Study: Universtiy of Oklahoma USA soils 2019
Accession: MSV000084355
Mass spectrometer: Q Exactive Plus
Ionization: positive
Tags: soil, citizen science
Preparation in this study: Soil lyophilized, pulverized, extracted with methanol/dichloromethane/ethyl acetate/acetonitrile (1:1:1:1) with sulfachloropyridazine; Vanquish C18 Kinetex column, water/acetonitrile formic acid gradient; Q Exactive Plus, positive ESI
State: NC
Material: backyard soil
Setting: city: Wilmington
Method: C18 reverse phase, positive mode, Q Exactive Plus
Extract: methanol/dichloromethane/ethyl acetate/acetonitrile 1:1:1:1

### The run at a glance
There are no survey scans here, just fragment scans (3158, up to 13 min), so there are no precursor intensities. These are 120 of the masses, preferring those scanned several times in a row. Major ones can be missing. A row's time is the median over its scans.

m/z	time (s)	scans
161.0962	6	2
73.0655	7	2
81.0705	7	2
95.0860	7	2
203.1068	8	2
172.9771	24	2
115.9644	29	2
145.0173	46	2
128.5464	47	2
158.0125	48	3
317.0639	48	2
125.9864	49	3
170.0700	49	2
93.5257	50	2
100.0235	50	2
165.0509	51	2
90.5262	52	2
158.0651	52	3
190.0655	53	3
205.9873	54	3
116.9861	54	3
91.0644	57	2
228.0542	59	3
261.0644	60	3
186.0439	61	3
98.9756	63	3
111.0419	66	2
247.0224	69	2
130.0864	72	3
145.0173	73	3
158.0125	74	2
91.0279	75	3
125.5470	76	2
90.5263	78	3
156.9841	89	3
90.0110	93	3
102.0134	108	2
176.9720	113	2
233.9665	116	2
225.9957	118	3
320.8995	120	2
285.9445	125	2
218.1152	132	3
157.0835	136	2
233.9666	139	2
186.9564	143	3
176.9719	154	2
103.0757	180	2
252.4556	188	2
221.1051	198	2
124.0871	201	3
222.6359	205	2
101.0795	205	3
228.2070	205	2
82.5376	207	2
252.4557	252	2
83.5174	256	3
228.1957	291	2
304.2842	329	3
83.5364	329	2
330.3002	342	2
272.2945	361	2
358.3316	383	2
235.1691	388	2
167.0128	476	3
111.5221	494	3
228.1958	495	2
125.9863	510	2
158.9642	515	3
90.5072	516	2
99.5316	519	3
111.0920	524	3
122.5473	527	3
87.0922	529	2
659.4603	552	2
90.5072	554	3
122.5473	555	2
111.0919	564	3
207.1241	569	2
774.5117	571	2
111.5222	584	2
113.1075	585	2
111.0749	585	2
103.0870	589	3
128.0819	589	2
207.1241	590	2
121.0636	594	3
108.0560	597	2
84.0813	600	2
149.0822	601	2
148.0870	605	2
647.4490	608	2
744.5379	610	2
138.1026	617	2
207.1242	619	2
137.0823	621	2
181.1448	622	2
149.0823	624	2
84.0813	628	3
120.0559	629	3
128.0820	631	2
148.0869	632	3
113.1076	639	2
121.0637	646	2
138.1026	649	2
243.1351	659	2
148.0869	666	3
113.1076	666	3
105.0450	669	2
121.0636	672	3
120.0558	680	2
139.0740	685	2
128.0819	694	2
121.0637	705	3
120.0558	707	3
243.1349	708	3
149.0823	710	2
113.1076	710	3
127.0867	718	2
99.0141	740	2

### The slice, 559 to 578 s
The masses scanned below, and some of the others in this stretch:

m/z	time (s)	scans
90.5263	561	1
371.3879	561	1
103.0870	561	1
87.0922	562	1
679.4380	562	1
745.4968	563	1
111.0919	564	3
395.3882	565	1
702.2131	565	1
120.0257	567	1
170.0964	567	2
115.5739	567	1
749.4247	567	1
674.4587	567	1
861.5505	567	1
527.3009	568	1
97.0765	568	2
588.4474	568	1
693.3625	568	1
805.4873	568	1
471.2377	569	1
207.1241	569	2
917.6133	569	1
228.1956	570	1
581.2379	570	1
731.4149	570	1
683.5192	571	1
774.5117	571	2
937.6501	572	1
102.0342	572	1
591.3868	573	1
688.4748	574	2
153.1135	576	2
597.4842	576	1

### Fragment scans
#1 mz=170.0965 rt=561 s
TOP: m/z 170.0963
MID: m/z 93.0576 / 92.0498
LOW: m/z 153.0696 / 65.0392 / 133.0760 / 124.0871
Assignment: Composition C12H12N+; not identified further. Estimated probability 1.00.
Peak formulas, by exact mass:
- 65.0392 = C5H5+
- 92.0498 = C6H6N+ (loss of C6H6)
- 93.0576 = C6H7N+•
- 153.0696 = C12H9+ (loss of NH3)
- 170.0963 = C12H12N+ (precursor)

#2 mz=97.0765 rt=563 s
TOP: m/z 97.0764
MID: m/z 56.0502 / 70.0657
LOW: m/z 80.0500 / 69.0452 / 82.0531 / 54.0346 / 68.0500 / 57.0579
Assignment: Composition C5H9N2+; not identified further. Estimated probability 1.00.
Peak formulas, by exact mass:
- 54.0346 = C3H4N+ (loss of C2H5N)
- 56.0502 = C3H6N+ (loss of C2H3N)
- 68.0500 = C4H6N+ (loss of CH3N)
- 69.0452 = C3H5N2+ (loss of C2H4)
- 70.0657 = C4H8N+ (loss of HCN)
- 80.0500 = C5H6N+ (loss of NH3)
- 97.0764 = C5H9N2+ (precursor)

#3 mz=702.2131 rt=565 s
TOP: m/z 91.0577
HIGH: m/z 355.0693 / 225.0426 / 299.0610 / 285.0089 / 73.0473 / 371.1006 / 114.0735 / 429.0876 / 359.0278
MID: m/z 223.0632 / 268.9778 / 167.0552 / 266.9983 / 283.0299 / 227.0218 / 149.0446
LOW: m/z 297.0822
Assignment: Likely siloxane background ion. Estimated probability 0.95.

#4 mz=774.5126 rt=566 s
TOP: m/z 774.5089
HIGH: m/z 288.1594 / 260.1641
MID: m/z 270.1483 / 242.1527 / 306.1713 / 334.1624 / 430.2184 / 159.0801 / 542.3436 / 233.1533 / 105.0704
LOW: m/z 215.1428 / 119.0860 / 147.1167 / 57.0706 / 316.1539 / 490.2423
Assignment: Fragments with one fitting formula: 147.1167 C11H15+, 119.0860 C9H11+, 105.0704 C8H9+, 57.0706 C4H9+. No formula scored well. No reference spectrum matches.

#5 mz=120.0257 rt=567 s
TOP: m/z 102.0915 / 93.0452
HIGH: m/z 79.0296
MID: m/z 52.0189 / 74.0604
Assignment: No formula scored well. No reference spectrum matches.

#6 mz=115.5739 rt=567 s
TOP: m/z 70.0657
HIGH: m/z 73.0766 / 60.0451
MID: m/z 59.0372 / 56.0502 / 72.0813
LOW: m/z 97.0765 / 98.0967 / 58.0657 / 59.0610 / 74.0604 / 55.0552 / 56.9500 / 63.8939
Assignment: No formula scored well. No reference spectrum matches.

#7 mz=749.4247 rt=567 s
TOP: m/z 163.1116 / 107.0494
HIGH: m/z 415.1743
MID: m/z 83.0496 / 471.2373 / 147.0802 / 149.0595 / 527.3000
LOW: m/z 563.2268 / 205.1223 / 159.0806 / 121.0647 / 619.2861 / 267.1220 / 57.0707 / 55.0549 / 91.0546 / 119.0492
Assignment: Tentative formulas, best first: C44H61O10+ 0.67; C39H61N2O12+ 0.12. Top candidate: [M+H]+ of C44H60O10. Assuming C44H61O10+: assigned product ions: 563.2268 C32H35O9+, 527.3000 C31H43O7+, 471.2373 C27H35O7+, 415.1743 C23H27O7+, 205.1223 C13H17O2+, 163.1116 C11H15O+, 159.0806 C11H11O+, 149.0595 C9H9O2+, 147.0802 C10H11O+, 107.0494 C7H7O+, 83.0496 C5H7O+. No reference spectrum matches.

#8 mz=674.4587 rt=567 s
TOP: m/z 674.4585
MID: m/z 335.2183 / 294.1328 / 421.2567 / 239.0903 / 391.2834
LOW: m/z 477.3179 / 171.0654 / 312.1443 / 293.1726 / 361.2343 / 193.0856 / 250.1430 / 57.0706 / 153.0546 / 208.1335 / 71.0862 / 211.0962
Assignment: Fragments with one fitting formula: 71.0862 C5H11+, 57.0706 C4H9+. Tentative formulas, best first: C37H65NNaO8+ 0.10. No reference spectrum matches.

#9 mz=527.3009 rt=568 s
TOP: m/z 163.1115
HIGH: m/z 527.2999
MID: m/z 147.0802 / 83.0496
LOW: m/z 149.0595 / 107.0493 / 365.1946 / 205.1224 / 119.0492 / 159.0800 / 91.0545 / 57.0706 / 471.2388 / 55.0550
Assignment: Tentative formulas, best first: C31H43O7+ 0.53. Assuming C31H43O7+: assigned ions: 163.1115 C11H15O+, 149.0595 C9H9O2+, 147.0802 C10H11O+, 107.0493 C7H7O+, 83.0496 C5H7O+. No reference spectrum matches.

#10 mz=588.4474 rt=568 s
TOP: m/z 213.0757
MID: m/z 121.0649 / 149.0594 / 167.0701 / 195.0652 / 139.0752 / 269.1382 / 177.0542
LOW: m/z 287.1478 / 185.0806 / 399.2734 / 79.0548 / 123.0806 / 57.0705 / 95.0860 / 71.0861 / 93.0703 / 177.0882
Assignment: Likely formula C32H58O8 ([M+NH4]+, ion C32H62NO8+). Estimated probability 0.86.
Ranked candidates for C32H58O8 [M+NH4]+:
- tris(2-ethylhexyl) 2-acetyloxypropane-1,2,3-tricarboxylate, CCCCC(CC)COC(=O)CC(CC(=O)OCC(CC)CCCC)(OC(C)=O)C(=O)OCC(CC)CCCC, p=0.27
- something else, p=0.73
Peak formulas, by exact mass:
- 57.0705 = C4H9+
- 71.0861 = C5H11+
- 79.0548 = C6H7+
- 93.0703 = C7H9+
- 95.0860 = C7H11+
- 121.0649 = C8H9O+
- 123.0806 = C8H11O+
- 139.0752 = C8H11O2+
- 149.0594 = C9H9O2+
- 167.0701 = C9H11O3+
- 177.0542 = C10H9O3+
- 185.0806 = C9H13O4+
- 195.0652 = C10H11O4+
- 213.0757 = C10H13O5+
- 269.1382 = C14H21O5+
- 287.1478 = C14H23O6+
- 399.2734 = C22H39O6+

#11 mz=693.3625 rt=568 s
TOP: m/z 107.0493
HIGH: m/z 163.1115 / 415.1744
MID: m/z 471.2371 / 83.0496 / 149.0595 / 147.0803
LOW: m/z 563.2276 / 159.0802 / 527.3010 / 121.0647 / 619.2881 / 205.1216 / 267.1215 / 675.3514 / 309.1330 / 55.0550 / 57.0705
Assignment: Tentative formulas, best first: C40H53O10+ 0.70. Top candidate: [M+H]+ of C40H52O10. Assuming C40H53O10+: assigned ions: 563.2276 C32H35O9+, 527.3010 C31H43O7+, 471.2371 C27H35O7+, 415.1744 C23H27O7+, 163.1115 C11H15O+, 159.0802 C11H11O+, 149.0595 C9H9O2+, 147.0803 C10H11O+, 107.0493 C7H7O+, 83.0496 C5H7O+. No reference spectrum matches.

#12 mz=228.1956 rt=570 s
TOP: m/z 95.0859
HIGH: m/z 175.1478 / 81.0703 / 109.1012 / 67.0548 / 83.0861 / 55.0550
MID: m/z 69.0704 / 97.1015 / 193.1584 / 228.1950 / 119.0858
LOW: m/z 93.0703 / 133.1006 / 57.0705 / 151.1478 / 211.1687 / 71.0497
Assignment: Composition C13H26NO2+; not identified further. Estimated probability 1.00.
Peak formulas, by exact mass:
- 55.0550 = C4H7+
- 57.0705 = C4H9+
- 67.0548 = C5H7+
- 69.0704 = C5H9+
- 71.0497 = C4H7O+
- 81.0703 = C6H9+
- 83.0861 = C6H11+
- 93.0703 = C7H9+
- 95.0859 = C7H11+
- 97.1015 = C7H13+
- 109.1012 = C8H13+
- 119.0858 = C9H11+
- 133.1006 = C10H13+
- 151.1478 = C11H19+ (loss of C2H7NO2)
- 175.1478 = C13H19+ (loss of 2 H2O + NH3)
- 193.1584 = C13H21O+ (loss of H2O + NH3)
- 211.1687 = C13H23O2+ (loss of NH3)
- 228.1950 = C13H26NO2+ (precursor)

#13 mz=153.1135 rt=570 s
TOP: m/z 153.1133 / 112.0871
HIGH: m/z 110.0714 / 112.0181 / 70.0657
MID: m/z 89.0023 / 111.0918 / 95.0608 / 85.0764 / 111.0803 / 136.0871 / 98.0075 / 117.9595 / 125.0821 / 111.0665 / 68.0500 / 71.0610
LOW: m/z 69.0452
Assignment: Composition C7H13N4+; not identified further. Estimated probability 1.00.
Peak formulas, by exact mass:
- 68.0500 = C4H6N+ (loss of C3H7N3)
- 69.0452 = C3H5N2+ (loss of C4H8N2)
- 70.0657 = C4H8N+ (loss of C3H5N3)
- 71.0610 = C3H7N2+ (loss of C4H6N2)
- 85.0764 = C4H9N2+ (loss of C3H4N2)
- 95.0608 = C5H7N2+ (loss of C2H6N2)
- 110.0714 = C5H8N3+ (loss of C2H5N)
- 111.0665 = C4H7N4+ (loss of C3H6)
- 111.0918 = C6H11N2+ (loss of CH2N2)
- 112.0871 = C5H10N3+ (loss of C2H3N)
- 125.0821 = C5H9N4+ (loss of C2H4)
- 136.0871 = C7H10N3+ (loss of NH3)
- 153.1133 = C7H13N4+ (precursor)

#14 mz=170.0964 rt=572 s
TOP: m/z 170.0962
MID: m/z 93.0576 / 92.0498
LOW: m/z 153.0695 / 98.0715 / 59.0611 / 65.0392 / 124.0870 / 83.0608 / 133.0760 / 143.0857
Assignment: Composition C12H12N+; not identified further. Estimated probability 1.00.
Peak formulas, by exact mass:
- 65.0392 = C5H5+
- 92.0498 = C6H6N+ (loss of C6H6)
- 93.0576 = C6H7N+•
- 153.0695 = C12H9+ (loss of NH3)
- 170.0962 = C12H12N+ (precursor)

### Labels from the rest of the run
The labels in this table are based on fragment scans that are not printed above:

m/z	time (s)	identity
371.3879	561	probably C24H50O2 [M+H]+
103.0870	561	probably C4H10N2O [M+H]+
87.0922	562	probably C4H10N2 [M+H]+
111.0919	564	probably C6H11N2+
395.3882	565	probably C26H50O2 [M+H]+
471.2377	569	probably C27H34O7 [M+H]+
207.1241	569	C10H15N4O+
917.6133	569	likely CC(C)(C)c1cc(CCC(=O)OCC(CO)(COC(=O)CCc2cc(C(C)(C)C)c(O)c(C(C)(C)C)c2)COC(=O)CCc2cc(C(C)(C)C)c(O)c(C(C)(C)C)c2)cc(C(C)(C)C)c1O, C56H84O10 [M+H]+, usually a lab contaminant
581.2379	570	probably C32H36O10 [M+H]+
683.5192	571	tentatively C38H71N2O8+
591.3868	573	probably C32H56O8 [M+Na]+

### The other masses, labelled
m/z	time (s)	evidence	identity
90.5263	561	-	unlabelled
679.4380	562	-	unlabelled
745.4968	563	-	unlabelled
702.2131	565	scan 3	probably a siloxane background ion
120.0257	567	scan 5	unlabelled
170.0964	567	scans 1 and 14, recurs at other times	C12H12N+ (perhaps background, or a peak's tail)
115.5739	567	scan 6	unlabelled
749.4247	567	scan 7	unlabelled
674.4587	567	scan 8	unlabelled
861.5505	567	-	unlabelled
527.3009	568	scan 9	unlabelled
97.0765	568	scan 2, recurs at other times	C5H9N2+ (perhaps background, or a peak's tail)
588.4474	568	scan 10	probably C32H58O8 [M+NH4]+
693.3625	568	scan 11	unlabelled
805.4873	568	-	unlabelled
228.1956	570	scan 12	C13H26NO2+
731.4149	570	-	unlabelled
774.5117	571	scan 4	unlabelled
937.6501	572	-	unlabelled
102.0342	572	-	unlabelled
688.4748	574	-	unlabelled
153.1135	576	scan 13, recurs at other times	C7H13N4+ (perhaps background, or a peak's tail)
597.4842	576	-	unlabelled